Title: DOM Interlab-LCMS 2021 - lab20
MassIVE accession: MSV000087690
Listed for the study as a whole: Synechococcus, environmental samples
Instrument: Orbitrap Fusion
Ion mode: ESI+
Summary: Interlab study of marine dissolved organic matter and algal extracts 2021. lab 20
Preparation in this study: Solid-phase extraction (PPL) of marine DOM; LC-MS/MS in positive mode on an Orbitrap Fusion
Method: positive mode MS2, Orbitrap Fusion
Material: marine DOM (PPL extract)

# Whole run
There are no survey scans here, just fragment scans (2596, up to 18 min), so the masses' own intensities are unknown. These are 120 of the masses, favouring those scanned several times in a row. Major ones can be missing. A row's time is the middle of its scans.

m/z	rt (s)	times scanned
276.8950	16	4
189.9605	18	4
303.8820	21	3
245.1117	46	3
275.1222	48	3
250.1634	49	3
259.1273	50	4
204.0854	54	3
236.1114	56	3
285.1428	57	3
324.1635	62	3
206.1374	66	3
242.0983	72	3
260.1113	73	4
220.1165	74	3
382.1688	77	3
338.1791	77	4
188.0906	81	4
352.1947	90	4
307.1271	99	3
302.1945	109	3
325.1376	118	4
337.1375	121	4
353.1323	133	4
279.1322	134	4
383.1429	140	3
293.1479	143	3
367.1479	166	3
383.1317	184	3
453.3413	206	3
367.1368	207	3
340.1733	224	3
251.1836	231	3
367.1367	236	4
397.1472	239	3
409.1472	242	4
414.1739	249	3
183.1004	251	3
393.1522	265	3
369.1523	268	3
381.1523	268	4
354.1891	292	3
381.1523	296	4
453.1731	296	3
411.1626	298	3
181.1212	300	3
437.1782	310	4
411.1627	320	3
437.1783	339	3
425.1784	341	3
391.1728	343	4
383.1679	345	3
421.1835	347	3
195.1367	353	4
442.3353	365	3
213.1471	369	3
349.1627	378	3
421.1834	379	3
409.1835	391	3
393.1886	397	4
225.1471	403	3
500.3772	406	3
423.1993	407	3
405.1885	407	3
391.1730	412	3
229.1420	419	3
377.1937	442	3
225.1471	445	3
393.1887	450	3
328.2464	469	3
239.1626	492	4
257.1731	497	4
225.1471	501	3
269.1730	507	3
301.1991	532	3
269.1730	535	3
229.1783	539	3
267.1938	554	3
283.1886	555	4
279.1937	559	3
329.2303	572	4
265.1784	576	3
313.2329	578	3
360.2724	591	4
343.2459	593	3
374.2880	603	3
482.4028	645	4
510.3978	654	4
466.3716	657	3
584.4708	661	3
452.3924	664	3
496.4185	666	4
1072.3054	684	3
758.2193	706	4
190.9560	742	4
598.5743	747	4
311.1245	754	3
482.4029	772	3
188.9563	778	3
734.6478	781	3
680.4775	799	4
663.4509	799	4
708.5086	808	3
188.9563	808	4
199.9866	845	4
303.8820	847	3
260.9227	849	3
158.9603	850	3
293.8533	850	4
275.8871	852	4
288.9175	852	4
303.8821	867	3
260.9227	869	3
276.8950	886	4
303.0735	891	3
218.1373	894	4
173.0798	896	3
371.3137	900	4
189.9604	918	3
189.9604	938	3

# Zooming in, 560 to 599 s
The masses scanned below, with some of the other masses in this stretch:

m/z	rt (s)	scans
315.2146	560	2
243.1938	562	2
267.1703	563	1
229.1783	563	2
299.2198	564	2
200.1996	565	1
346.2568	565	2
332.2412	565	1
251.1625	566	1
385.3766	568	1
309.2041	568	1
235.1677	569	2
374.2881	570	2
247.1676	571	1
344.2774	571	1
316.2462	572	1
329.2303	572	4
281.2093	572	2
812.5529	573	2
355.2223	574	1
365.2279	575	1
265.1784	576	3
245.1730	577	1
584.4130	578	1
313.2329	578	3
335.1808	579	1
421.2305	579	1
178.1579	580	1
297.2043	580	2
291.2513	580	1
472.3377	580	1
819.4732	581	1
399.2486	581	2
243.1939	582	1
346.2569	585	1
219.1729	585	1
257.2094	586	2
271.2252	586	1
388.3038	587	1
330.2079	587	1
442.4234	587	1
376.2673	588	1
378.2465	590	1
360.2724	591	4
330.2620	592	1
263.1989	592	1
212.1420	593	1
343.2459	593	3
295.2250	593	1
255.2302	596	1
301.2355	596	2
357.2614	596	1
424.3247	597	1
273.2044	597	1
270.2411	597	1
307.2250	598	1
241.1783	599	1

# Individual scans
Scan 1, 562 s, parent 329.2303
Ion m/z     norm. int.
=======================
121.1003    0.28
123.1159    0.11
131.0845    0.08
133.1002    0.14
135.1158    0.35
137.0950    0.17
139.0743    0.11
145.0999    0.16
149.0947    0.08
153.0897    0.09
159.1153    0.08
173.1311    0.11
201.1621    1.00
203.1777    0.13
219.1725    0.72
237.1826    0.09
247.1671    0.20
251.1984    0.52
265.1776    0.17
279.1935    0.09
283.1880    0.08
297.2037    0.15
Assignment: C18H33O5+; most likely C18H32O5 as [M+H]+. No structure assigned. Estimated probability 0.85.
Peak formulas, by exact mass:
  m/z 297.2037 C17H29O4+ (CH4O lost)
  m/z 283.1880 C16H27O4+ (C2H6O lost)
  m/z 279.1935 C17H27O3+
  m/z 265.1776 C16H25O3+
  m/z 251.1984 C16H27O2+ (C2H6O3 lost)
  m/z 247.1671 C16H23O2+
  m/z 237.1826 C15H25O2+ (C3H8O3 lost)
  m/z 219.1725 C15H23O+
  m/z 203.1777 C15H23+
  m/z 201.1621 C15H21+
  m/z 173.1311 C13H17+
  m/z 159.1153 C12H15+
  m/z 153.0897 C9H13O2+ (C9H20O3 lost)
  m/z 149.0947 C10H13O+
  m/z 145.0999 C11H13+
  m/z 139.0743 C8H11O2+ (C10H22O3 lost)
  m/z 137.0950 C9H13O+ (C9H20O4 lost)
  m/z 135.1158 C10H15+ (C8H18O5 lost)
  m/z 133.1002 C10H13+
  m/z 131.0845 C10H11+
  m/z 123.1159 C9H15+
  m/z 121.1003 C9H13+

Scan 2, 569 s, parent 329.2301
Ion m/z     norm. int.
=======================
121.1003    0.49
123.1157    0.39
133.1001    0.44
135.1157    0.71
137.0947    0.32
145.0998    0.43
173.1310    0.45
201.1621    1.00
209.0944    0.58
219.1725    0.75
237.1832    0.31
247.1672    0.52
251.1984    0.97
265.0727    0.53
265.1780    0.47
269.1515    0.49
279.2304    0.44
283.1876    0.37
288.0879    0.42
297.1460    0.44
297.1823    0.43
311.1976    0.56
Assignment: C18H33O5+; most likely C18H32O5 as [M+H]+. No structure assigned. Estimated probability 0.84.
Peak formulas, by exact mass:
  m/z 283.1876 C16H27O4+ (C2H6O lost)
  m/z 265.1780 C16H25O3+
  m/z 251.1984 C16H27O2+ (C2H6O3 lost)
  m/z 247.1672 C16H23O2+
  m/z 237.1832 C15H25O2+ (C3H8O3 lost)
  m/z 219.1725 C15H23O+
  m/z 201.1621 C15H21+
  m/z 173.1310 C13H17+
  m/z 145.0998 C11H13+
  m/z 137.0947 C9H13O+ (C9H20O4 lost)
  m/z 135.1157 C10H15+ (C8H18O5 lost)
  m/z 133.1001 C10H13+
  m/z 123.1157 C9H15+
  m/z 121.1003 C9H13+

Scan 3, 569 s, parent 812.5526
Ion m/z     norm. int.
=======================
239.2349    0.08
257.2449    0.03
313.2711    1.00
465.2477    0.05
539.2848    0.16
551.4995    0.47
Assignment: [M+NH4]+ of SQDG 16:0_16:0, C41H78O12S (rule-based lipid annotation).
Peak formulas, by exact mass:
  m/z 551.4995 C35H67O4+
  m/z 539.2848 C25H47O10S+
  m/z 465.2477 C22H41O8S+
  m/z 313.2711 C19H37O3+
  m/z 239.2349 C16H31O+

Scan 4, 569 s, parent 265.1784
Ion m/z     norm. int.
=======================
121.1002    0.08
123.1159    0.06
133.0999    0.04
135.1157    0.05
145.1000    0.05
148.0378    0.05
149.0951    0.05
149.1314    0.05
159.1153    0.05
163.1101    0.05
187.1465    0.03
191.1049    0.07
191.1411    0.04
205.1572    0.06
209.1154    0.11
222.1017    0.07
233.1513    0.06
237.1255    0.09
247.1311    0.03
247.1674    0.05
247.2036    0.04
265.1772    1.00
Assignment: Ion formula C16H25O3+; adduct and structure open. Estimated probability 0.99.
Peak formulas, by exact mass:
  m/z 265.1772 C16H25O3+ (precursor)
  m/z 247.1674 C16H23O2+ (H2O lost)
  m/z 233.1513 C15H21O2+ (CH4O lost)
  m/z 209.1154 C12H17O3+ (C4H8 lost)
  m/z 205.1572 C14H21O+ (C2H4O2 lost)
  m/z 191.1411 C13H19O+ (C3H6O2 lost)
  m/z 191.1049 C12H15O2+ (C4H10O lost)
  m/z 187.1465 C14H19+ (C2H6O3 lost)
  m/z 163.1101 C11H15O+ (C5H10O2 lost)
  m/z 159.1153 C12H15+ (C4H10O3 lost)
  m/z 149.1314 C11H17+ (C5H8O3 lost)
  m/z 149.0951 C10H13O+ (C6H12O2 lost)
  m/z 145.1000 C11H13+ (C5H12O3 lost)
  m/z 135.1157 C10H15+ (C6H10O3 lost)
  m/z 133.0999 C10H13+ (C6H12O3 lost)
  m/z 123.1159 C9H15+ (C7H10O3 lost)
  m/z 121.1002 C9H13+ (C7H12O3 lost)

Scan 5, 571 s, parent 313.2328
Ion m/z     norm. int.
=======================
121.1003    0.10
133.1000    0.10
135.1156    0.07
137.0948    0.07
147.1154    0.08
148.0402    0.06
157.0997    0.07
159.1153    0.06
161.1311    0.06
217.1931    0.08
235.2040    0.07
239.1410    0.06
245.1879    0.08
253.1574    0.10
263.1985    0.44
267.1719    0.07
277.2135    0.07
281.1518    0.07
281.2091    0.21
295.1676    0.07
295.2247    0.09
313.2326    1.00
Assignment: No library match. No formula scored well.

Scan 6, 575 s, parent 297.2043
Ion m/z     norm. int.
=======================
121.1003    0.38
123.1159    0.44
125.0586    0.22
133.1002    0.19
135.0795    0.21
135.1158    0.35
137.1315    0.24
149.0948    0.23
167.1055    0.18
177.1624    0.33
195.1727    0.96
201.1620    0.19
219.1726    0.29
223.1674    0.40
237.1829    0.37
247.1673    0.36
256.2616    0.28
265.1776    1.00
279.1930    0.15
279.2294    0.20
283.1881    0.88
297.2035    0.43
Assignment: Ion formula C17H29O4+; adduct and structure open. Estimated probability 0.91.
Peak formulas, by exact mass:
  m/z 297.2035 C17H29O4+ (precursor)
  m/z 283.1881 C16H27O4+ (CH2 lost)
  m/z 279.1930 C17H27O3+ (H2O lost)
  m/z 265.1776 C16H25O3+ (CH4O lost)
  m/z 247.1673 C16H23O2+
  m/z 237.1829 C15H25O2+ (C2H4O2 lost)
  m/z 223.1674 C14H23O2+ (C3H6O2 lost)
  m/z 219.1726 C15H23O+ (C2H6O3 lost)
  m/z 201.1620 C15H21+
  m/z 195.1727 C13H23O+ (C4H6O3 lost)
  m/z 177.1624 C13H21+ (C4H8O4 lost)
  m/z 167.1055 C10H15O2+ (C7H14O2 lost)
  m/z 149.0948 C10H13O+ (C7H16O3 lost)
  m/z 137.1315 C10H17+ (C7H12O4 lost)
  m/z 135.1158 C10H15+ (C7H14O4 lost)
  m/z 135.0795 C9H11O+ (C8H18O3 lost)
  m/z 133.1002 C10H13+ (C7H16O4 lost)
  m/z 125.0586 C7H9O2+ (C10H20O2 lost)
  m/z 123.1159 C9H15+ (C8H14O4 lost)
  m/z 121.1003 C9H13+ (C8H16O4 lost)

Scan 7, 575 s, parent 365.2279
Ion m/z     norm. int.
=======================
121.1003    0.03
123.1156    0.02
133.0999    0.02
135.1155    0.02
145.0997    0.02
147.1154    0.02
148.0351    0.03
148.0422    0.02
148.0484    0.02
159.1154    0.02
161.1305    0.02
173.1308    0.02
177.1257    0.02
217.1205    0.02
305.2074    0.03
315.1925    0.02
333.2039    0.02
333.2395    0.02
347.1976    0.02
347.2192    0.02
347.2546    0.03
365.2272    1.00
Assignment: C19H34NaO5+; most likely C19H34O5 as [M+Na]+. No structure assigned. This ion alone may not settle the call. Estimated probability 0.77.
Peak formulas, by exact mass:
  m/z 365.2272 C19H34NaO5+ (precursor)
  m/z 177.1257 C12H17O+
  m/z 173.1308 C13H17+
  m/z 161.1305 C12H17+
  m/z 159.1154 C12H15+
  m/z 147.1154 C11H15+
  m/z 145.0997 C11H13+
  m/z 135.1155 C10H15+
  m/z 133.0999 C10H13+
  m/z 123.1156 C9H15+
  m/z 121.1003 C9H13+

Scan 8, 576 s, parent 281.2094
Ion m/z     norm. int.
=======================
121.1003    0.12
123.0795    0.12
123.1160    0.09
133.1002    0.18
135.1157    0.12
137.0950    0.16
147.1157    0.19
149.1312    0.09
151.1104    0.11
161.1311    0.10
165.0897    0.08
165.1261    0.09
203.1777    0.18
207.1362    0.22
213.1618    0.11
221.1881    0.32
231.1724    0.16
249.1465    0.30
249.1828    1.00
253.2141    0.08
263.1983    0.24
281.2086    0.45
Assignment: Ion formula C17H29O3+; adduct and structure open. Estimated probability 1.00.
Peak formulas, by exact mass:
  m/z 281.2086 C17H29O3+ (precursor)
  m/z 263.1983 C17H27O2+ (H2O lost)
  m/z 253.2141 C16H29O2+ (CO lost)
  m/z 249.1828 C16H25O2+ (CH4O lost)
  m/z 231.1724 C16H23O+
  m/z 221.1881 C15H25O+ (C2H4O2 lost)
  m/z 213.1618 C16H21+
  m/z 207.1362 C13H19O2+ (C4H10O lost)
  m/z 203.1777 C15H23+ (C2H6O3 lost)
  m/z 165.1261 C11H17O+ (C6H12O2 lost)
  m/z 165.0897 C10H13O2+ (C7H16O lost)
  m/z 161.1311 C12H17+ (C5H12O3 lost)
  m/z 151.1104 C10H15O+ (C7H14O2 lost)
  m/z 149.1312 C11H17+ (C6H12O3 lost)
  m/z 147.1157 C11H15+ (C6H14O3 lost)
  m/z 137.0950 C9H13O+ (C8H16O2 lost)
  m/z 135.1157 C10H15+ (C7H14O3 lost)
  m/z 133.1002 C10H13+ (C7H16O3 lost)
  m/z 123.1160 C9H15+ (C8H14O3 lost)
  m/z 123.0795 C8H11O+ (C9H18O2 lost)
  m/z 121.1003 C9H13+ (C8H16O3 lost)

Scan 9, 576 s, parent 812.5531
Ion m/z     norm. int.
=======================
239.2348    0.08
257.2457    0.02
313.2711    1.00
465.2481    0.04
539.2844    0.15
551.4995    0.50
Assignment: sulfoquinovosyldiacylglycerol; SQDG 16:0_16:0; C41H78O12S; [M+NH4]+. The spectrum gives chain length, not branching or attachment site.
Peak formulas, by exact mass:
  m/z 551.4995 C35H67O4+
  m/z 539.2844 C25H47O10S+
  m/z 465.2481 C22H41O8S+
  m/z 313.2711 C19H37O3+
  m/z 239.2348 C16H31O+

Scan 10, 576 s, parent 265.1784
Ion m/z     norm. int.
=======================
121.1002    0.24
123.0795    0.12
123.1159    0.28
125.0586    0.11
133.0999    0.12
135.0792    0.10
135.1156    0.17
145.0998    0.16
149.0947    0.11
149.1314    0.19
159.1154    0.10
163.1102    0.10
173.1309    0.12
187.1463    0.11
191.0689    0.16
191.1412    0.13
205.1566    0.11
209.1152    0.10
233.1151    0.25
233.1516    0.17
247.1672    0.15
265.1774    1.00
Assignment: Ion formula C16H25O3+; adduct and structure open. Estimated probability 0.99.
Peak formulas, by exact mass:
  m/z 265.1774 C16H25O3+ (precursor)
  m/z 247.1672 C16H23O2+ (H2O lost)
  m/z 233.1516 C15H21O2+ (CH4O lost)
  m/z 209.1152 C12H17O3+ (C4H8 lost)
  m/z 205.1566 C14H21O+ (C2H4O2 lost)
  m/z 191.1412 C13H19O+ (C3H6O2 lost)
  m/z 187.1463 C14H19+ (C2H6O3 lost)
  m/z 173.1309 C13H17+ (C3H8O3 lost)
  m/z 163.1102 C11H15O+ (C5H10O2 lost)
  m/z 159.1154 C12H15+ (C4H10O3 lost)
  m/z 149.1314 C11H17+ (C5H8O3 lost)
  m/z 149.0947 C10H13O+ (C6H12O2 lost)
  m/z 145.0998 C11H13+ (C5H12O3 lost)
  m/z 135.1156 C10H15+ (C6H10O3 lost)
  m/z 135.0792 C9H11O+ (C7H14O2 lost)
  m/z 133.0999 C10H13+ (C6H12O3 lost)
  m/z 125.0586 C7H9O2+ (C9H16O lost)
  m/z 123.1159 C9H15+ (C7H10O3 lost)
  m/z 123.0795 C8H11O+ (C8H14O2 lost)
  m/z 121.1002 C9H13+ (C7H12O3 lost)

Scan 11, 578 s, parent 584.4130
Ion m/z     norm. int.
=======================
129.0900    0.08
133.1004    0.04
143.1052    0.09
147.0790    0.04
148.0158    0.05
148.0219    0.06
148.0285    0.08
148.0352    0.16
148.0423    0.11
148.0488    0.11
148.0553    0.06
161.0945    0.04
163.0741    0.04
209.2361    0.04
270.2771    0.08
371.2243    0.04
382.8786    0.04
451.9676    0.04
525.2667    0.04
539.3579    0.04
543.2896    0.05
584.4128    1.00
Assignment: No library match. No formula scored well. By mass alone: 161.0945 C11H13O+, 147.0790 C10H11O+, 143.1052 C8H15O2+, 133.1004 C10H13+, 129.0900 C7H13O2+.

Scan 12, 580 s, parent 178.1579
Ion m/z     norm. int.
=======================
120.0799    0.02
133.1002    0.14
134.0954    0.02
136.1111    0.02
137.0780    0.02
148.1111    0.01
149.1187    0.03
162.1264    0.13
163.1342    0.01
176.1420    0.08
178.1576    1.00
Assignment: C12H20N+; most likely C12H19N as [M+H]+. No structure assigned. Estimated probability 0.98. Likely class: Benzene and substituted derivatives.
Chance of each structure for C12H19N [M+H]+:
  2,6-Diisopropylaniline, CC(C)c1cccc(C(C)C)c1N 0.31
  something else 0.69
Peak formulas, by exact mass:
  m/z 178.1576 C12H20N+ (precursor)
  m/z 163.1342 C11H17N+•
  m/z 162.1264 C11H16N+ (CH4 lost)
  m/z 149.1187 C10H15N+•
  m/z 148.1111 C10H14N+ (C2H6 lost)
  m/z 136.1111 C9H14N+ (C3H6 lost)
  m/z 134.0954 C9H12N+ (C3H8 lost)
  m/z 133.1002 C10H13+ (C2H7N lost)
  m/z 120.0799 C8H10N+ (C4H10 lost)

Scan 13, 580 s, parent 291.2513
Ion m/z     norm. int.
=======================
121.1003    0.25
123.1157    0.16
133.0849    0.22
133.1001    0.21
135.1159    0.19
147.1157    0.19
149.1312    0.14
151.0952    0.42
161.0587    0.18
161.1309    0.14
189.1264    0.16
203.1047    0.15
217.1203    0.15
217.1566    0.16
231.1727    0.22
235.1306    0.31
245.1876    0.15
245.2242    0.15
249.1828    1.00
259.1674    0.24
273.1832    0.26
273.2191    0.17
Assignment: Best ion formula, uncertain: C16H35O4+. The call may need more than this one scan.

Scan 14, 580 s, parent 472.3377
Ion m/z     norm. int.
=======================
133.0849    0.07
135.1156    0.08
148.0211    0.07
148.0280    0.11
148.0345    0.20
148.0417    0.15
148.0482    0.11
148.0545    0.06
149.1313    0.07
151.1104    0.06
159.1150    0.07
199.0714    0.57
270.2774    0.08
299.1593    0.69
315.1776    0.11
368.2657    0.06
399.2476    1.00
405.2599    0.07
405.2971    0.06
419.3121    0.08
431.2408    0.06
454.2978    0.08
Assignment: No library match. No formula scored well. By mass alone: 151.1104 C10H15O+, 149.1313 C11H17+, 135.1156 C10H15+, 133.0849 C6H13O3+.

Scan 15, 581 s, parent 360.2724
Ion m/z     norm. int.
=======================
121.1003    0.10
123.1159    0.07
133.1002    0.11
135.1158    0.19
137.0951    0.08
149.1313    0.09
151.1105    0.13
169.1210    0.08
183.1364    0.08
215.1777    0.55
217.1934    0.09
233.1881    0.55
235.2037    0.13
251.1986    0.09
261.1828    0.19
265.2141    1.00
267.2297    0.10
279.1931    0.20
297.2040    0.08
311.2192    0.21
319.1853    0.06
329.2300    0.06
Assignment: Ion formula C19H38NO5+; adduct and structure open. Estimated probability 0.99.
Peak formulas, by exact mass:
  m/z 329.2300 C18H33O5+ (CH5N lost)
  m/z 311.2192 C18H31O4+
  m/z 297.2040 C17H29O4+
  m/z 279.1931 C17H27O3+
  m/z 267.2297 C17H31O2+ (C2H7NO3 lost)
  m/z 265.2141 C17H29O2+
  m/z 261.1828 C17H25O2+
  m/z 251.1986 C16H27O2+
  m/z 235.2037 C16H27O+
  m/z 233.1881 C16H25O+
  m/z 217.1934 C16H25+
  m/z 215.1777 C16H23+
  m/z 183.1364 C11H19O2+ (C8H19NO3 lost)
  m/z 169.1210 C10H17O2+ (C9H21NO3 lost)
  m/z 151.1105 C10H15O+
  m/z 149.1313 C11H17+
  m/z 137.0951 C9H13O+
  m/z 135.1158 C10H15+
  m/z 133.1002 C10H13+
  m/z 123.1159 C9H15+
  m/z 121.1003 C9H13+

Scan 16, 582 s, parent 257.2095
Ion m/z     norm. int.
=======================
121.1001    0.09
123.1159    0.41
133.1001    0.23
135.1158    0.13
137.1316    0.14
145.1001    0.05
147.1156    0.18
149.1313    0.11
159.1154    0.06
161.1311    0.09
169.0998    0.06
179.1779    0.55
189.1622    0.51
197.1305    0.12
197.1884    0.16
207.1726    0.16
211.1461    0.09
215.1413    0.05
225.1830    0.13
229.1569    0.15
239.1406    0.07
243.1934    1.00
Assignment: Ion formula C15H29O3+; adduct and structure open. Estimated probability 1.00.
Peak formulas, by exact mass:
  m/z 243.1934 C14H27O3+ (CH2 lost)
  m/z 225.1830 C14H25O2+ (CH4O lost)
  m/z 207.1726 C14H23O+
  m/z 197.1884 C13H25O+ (C2H4O2 lost)
  m/z 189.1622 C14H21+
  m/z 179.1779 C13H23+ (C2H6O3 lost)
  m/z 161.1311 C12H17+
  m/z 159.1154 C12H15+
  m/z 137.1316 C10H17+ (C5H12O3 lost)
  m/z 135.1158 C10H15+
  m/z 133.1001 C10H13+
  m/z 123.1159 C9H15+ (C6H14O3 lost)
  m/z 121.1001 C9H13+

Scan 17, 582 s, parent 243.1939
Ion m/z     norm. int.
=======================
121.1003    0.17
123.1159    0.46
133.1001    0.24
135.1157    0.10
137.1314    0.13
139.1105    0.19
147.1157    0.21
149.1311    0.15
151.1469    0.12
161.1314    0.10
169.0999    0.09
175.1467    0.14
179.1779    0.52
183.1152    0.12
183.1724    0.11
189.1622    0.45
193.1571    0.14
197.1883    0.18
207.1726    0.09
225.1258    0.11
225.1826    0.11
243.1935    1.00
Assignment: Ion formula C14H27O3+; adduct and structure open. Estimated probability 1.00.
Peak formulas, by exact mass:
  m/z 243.1935 C14H27O3+ (precursor)
  m/z 225.1826 C14H25O2+ (H2O lost)
  m/z 207.1726 C14H23O+ (2 H2O lost)
  m/z 197.1883 C13H25O+ (CH2O2 lost)
  m/z 193.1571 C13H21O+
  m/z 189.1622 C14H21+ (3 H2O lost)
  m/z 183.1724 C12H23O+ (C2H4O2 lost)
  m/z 179.1779 C13H23+ (CH2O2 + H2O lost)
  m/z 175.1467 C13H19+
  m/z 161.1314 C12H17+
  m/z 151.1469 C11H19+ (C3H8O3 lost)
  m/z 149.1311 C11H17+
  m/z 147.1157 C11H15+
  m/z 139.1105 C9H15O+ (C5H12O2 lost)
  m/z 137.1314 C10H17+ (C4H10O3 lost)
  m/z 133.1001 C10H13+
  m/z 123.1159 C9H15+ (C5H12O3 lost)
  m/z 121.1003 C9H13+

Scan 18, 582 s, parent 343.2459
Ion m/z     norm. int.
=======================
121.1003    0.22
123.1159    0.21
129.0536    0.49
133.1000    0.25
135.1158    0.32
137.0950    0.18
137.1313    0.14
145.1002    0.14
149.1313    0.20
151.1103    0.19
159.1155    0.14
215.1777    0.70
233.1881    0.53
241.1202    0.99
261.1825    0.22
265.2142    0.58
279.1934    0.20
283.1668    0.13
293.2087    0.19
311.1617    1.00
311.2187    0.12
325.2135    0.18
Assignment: C19H35O5+; most likely C19H34O5 as [M+H]+. No structure assigned. Estimated probability 0.96.
Peak formulas, by exact mass:
  m/z 311.2187 C18H31O4+ (CH4O lost)
  m/z 293.2087 C18H29O3+
  m/z 279.1934 C17H27O3+
  m/z 265.2142 C17H29O2+ (C2H6O3 lost)
  m/z 261.1825 C17H25O2+
  m/z 233.1881 C16H25O+
  m/z 215.1777 C16H23+
  m/z 159.1155 C12H15+
  m/z 151.1103 C10H15O+ (C9H20O4 lost)
  m/z 149.1313 C11H17+ (C8H18O5 lost)
  m/z 145.1002 C11H13+
  m/z 137.1313 C10H17+
  m/z 137.0950 C9H13O+
  m/z 135.1158 C10H15+
  m/z 133.1000 C10H13+
  m/z 129.0536 C6H9O3+
  m/z 123.1159 C9H15+
  m/z 121.1003 C9H13+

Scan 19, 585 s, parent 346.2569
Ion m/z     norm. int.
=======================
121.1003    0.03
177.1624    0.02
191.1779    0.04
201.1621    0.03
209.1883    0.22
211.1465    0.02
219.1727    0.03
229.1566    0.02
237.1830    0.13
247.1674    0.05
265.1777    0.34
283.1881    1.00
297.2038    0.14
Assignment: C18H36NO5+; most likely C18H32O5 as [M+NH4]+. No structure assigned. Estimated probability 0.95.
Peak formulas, by exact mass:
  m/z 297.2038 C17H29O4+
  m/z 283.1881 C16H27O4+
  m/z 265.1777 C16H25O3+
  m/z 247.1674 C16H23O2+
  m/z 237.1830 C15H25O2+
  m/z 209.1883 C14H25O+ (C4H11NO4 lost)

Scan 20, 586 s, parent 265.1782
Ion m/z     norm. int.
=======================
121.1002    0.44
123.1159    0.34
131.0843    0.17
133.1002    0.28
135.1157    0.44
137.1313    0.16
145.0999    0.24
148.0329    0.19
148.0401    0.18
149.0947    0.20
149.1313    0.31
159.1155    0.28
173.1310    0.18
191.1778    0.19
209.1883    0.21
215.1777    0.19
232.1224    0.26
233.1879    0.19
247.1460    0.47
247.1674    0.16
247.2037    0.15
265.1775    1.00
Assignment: Ion formula C16H25O3+; adduct and structure open. Estimated probability 0.99.
Peak formulas, by exact mass:
  m/z 265.1775 C16H25O3+ (precursor)
  m/z 247.1674 C16H23O2+ (H2O lost)
  m/z 209.1883 C14H25O+ (C2O2 lost)
  m/z 191.1778 C14H23+ (C2H2O3 lost)
  m/z 173.1310 C13H17+ (C3H8O3 lost)
  m/z 159.1155 C12H15+ (C4H10O3 lost)
  m/z 149.1313 C11H17+ (C5H8O3 lost)
  m/z 149.0947 C10H13O+ (C6H12O2 lost)
  m/z 145.0999 C11H13+ (C5H12O3 lost)
  m/z 137.1313 C10H17+ (C6H8O3 lost)
  m/z 135.1157 C10H15+ (C6H10O3 lost)
  m/z 133.1002 C10H13+ (C6H12O3 lost)
  m/z 131.0843 C10H11+ (C6H14O3 lost)
  m/z 123.1159 C9H15+ (C7H10O3 lost)
  m/z 121.1002 C9H13+ (C7H12O3 lost)

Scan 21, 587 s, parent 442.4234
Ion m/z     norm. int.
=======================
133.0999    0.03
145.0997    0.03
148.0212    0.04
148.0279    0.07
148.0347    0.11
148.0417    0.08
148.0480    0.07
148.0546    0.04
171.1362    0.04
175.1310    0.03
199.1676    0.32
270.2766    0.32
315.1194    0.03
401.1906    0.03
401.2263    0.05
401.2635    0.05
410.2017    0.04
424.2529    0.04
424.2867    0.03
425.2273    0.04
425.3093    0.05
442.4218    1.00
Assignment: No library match. No formula scored well. By mass alone: 171.1362 C10H19O2+, 145.0997 C11H13+, 133.0999 C10H13+.

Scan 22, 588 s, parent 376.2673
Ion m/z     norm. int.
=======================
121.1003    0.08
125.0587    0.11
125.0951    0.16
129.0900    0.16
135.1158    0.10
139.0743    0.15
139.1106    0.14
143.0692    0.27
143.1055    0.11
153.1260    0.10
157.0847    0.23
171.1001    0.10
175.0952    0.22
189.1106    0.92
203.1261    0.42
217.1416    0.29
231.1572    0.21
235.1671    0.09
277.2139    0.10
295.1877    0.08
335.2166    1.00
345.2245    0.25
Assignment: C19H38NO6+; most likely C19H34O6 as [M+NH4]+. No structure assigned. Estimated probability 0.82.
Peak formulas, by exact mass:
  m/z 345.2245 C18H33O6+ (CH5N lost)
  m/z 295.1877 C17H27O4+
  m/z 277.2139 C18H29O2+
  m/z 231.1572 C12H23O4+ (C7H15NO2 lost)
  m/z 217.1416 C11H21O4+ (C8H17NO2 lost)
  m/z 203.1261 C10H19O4+ (C9H19NO2 lost)
  m/z 189.1106 C9H17O4+ (C10H21NO2 lost)
  m/z 175.0952 C8H15O4+
  m/z 171.1001 C9H15O3+
  m/z 157.0847 C8H13O3+
  m/z 153.1260 C10H17O+
  m/z 143.1055 C8H15O2+
  m/z 143.0692 C7H11O3+
  m/z 139.1106 C9H15O+
  m/z 139.0743 C8H11O2+
  m/z 135.1158 C10H15+
  m/z 129.0900 C7H13O2+
  m/z 125.0951 C8H13O+
  m/z 125.0587 C7H9O2+
  m/z 121.1003 C9H13+

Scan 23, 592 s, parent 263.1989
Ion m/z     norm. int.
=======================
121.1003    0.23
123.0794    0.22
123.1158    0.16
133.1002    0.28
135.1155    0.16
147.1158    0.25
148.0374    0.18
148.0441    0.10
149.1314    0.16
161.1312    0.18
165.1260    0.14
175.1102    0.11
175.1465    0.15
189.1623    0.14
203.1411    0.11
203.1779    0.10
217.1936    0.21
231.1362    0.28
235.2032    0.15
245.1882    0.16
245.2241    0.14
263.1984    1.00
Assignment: Ion formula C17H27O2+; adduct and structure open. Estimated probability 1.00.
Peak formulas, by exact mass:
  m/z 263.1984 C17H27O2+ (precursor)
  m/z 245.1882 C17H25O+ (H2O lost)
  m/z 235.2032 C16H27O+ (CO lost)
  m/z 217.1936 C16H25+ (CH2O2 lost)
  m/z 203.1779 C15H23+ (C2H4O2 lost)
  m/z 203.1411 C14H19O+ (C3H8O lost)
  m/z 189.1623 C14H21+ (C3H6O2 lost)
  m/z 175.1465 C13H19+ (C4H8O2 lost)
  m/z 175.1102 C12H15O+ (C5H12O lost)
  m/z 165.1260 C11H17O+ (C6H10O lost)
  m/z 161.1312 C12H17+ (C5H10O2 lost)
  m/z 149.1314 C11H17+ (C6H10O2 lost)
  m/z 147.1158 C11H15+ (C6H12O2 lost)
  m/z 135.1155 C10H15+ (C7H12O2 lost)
  m/z 133.1002 C10H13+ (C7H14O2 lost)
  m/z 123.1158 C9H15+ (C8H12O2 lost)
  m/z 123.0794 C8H11O+ (C9H16O lost)
  m/z 121.1003 C9H13+ (C8H14O2 lost)

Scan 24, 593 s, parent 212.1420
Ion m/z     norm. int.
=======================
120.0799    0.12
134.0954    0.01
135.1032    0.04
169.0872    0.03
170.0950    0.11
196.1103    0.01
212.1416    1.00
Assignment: Tentatively N-phenyl-4-propan-2-ylaniline, CC(C)c1ccc(Nc2ccccc2)cc1 (C15H17N, [M+H]+). Estimated probability 0.69. Likely class: Benzene and substituted derivatives.
Chance of each structure for C15H17N [M+H]+:
  N-phenyl-4-propan-2-ylaniline, CC(C)c1ccc(Nc2ccccc2)cc1 0.69
  something else 0.31
Peak formulas, by exact mass:
  m/z 212.1416 C15H18N+ (precursor)
  m/z 196.1103 C14H14N+ (CH4 lost)
  m/z 170.0950 C12H12N+ (C3H6 lost)
  m/z 169.0872 C12H11N+•
  m/z 135.1032 C9H13N+•
  m/z 134.0954 C9H12N+ (C6H6 lost)
  m/z 120.0799 C8H10N+ (C7H8 lost)

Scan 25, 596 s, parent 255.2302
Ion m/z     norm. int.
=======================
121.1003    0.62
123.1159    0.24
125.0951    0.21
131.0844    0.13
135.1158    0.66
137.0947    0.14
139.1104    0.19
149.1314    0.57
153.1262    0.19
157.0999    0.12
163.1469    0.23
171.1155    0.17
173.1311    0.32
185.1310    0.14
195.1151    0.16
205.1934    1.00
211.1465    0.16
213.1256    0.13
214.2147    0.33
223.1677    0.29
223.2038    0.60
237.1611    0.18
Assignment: A weak lead: FA 15:1 methyl ester, C16H30O2, [M+H]+. Estimated probability 0.55.
Peak formulas, by exact mass:
  m/z 223.2038 C15H27O+ (CH4O lost)
  m/z 205.1934 C15H25+
  m/z 153.1262 C10H17O+ (C6H14O lost)
  m/z 139.1104 C9H15O+ (C7H16O lost)
  m/z 137.0947 C9H13O+
  m/z 135.1158 C10H15+
  m/z 125.0951 C8H13O+ (C8H18O lost)
  m/z 123.1159 C9H15+ (C7H16O2 lost)
  m/z 121.1003 C9H13+

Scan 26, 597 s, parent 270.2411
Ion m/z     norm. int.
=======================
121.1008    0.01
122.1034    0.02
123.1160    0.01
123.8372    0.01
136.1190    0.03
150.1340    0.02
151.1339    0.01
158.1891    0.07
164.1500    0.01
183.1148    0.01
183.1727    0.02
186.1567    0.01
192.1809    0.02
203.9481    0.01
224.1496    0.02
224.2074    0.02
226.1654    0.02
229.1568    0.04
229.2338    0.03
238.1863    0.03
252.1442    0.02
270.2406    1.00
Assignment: C16H32NO2+; most likely C16H31NO2 as [M+H]+. No structure assigned.

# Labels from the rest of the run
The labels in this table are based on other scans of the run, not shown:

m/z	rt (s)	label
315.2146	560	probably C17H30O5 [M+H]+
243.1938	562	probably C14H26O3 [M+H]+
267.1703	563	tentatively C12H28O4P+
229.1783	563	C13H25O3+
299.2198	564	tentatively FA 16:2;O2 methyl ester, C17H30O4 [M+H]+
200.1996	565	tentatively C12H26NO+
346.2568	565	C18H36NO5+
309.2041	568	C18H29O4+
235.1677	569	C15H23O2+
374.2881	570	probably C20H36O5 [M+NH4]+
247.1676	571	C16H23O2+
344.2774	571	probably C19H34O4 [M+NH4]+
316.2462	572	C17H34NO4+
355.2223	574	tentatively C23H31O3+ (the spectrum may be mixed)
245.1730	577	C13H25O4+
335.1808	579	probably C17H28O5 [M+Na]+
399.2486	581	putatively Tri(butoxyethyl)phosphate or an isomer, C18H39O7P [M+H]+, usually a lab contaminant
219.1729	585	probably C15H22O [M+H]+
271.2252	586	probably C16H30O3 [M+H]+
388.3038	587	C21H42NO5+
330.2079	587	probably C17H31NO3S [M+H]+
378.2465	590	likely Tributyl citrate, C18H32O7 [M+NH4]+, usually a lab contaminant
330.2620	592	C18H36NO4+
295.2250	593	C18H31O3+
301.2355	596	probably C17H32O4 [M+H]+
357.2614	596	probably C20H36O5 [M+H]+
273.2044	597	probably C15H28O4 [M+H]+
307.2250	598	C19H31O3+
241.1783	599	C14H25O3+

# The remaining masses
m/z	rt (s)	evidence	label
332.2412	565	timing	probably [M+NH4]+ of the molecule that gives 315.2146 (C17H30O5)
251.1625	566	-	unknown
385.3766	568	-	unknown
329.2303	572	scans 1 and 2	probably C18H32O5 [M+H]+
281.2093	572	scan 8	C17H29O3+
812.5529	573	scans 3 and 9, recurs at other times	SQDG 16:0_16:0, C41H78O12S [M+NH4]+ (perhaps background, or a peak's tail)
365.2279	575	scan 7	probably C19H34O5 [M+Na]+
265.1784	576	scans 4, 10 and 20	C16H25O3+
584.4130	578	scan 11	unknown
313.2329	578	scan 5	unknown
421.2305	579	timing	probably [M+Na]+ of the molecule that gives 399.2486 (putatively Tri(butoxyethyl)phosphate or an isomer), usually a lab contaminant
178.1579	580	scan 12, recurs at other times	probably C12H19N [M+H]+ (perhaps background, or a peak's tail)
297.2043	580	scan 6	C17H29O4+
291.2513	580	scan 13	tentatively C16H35O4+
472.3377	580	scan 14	unknown
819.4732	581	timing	probably [2M+Na]+ of the molecule that gives 399.2486 (putatively Tri(butoxyethyl)phosphate or an isomer), usually a lab contaminant
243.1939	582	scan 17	C14H27O3+
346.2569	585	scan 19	probably C18H32O5 [M+NH4]+
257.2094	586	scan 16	C15H29O3+
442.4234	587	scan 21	unknown
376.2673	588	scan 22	probably C19H34O6 [M+NH4]+
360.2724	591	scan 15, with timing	probably [M+NH4]+ of the molecule that gives 343.2459 (C19H34O5)
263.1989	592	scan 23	C17H27O2+
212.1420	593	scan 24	tentatively N-phenyl-4-propan-2-ylaniline, C15H17N [M+H]+, usually a lab contaminant
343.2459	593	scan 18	probably C19H34O5 [M+H]+
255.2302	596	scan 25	tentatively FA 15:1 methyl ester, C16H30O2 [M+H]+
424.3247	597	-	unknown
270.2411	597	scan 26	probably C16H31NO2 [M+H]+

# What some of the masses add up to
- At 560 s, 2 masses probably come from one molecule, C17H30O5: 315.2146 [M+H]+ and 332.2412 [M+NH4]+.
- At 581 s, 3 masses probably come from one molecule, putatively Tri(butoxyethyl)phosphate or an isomer (C18H39O7P), usually a lab contaminant: 399.2486 [M+H]+, 421.2305 [M+Na]+ and 819.4732 [2M+Na]+.
- At 593 s, 2 masses probably come from one molecule, C19H34O5: 343.2459 [M+H]+ and 360.2724 [M+NH4]+.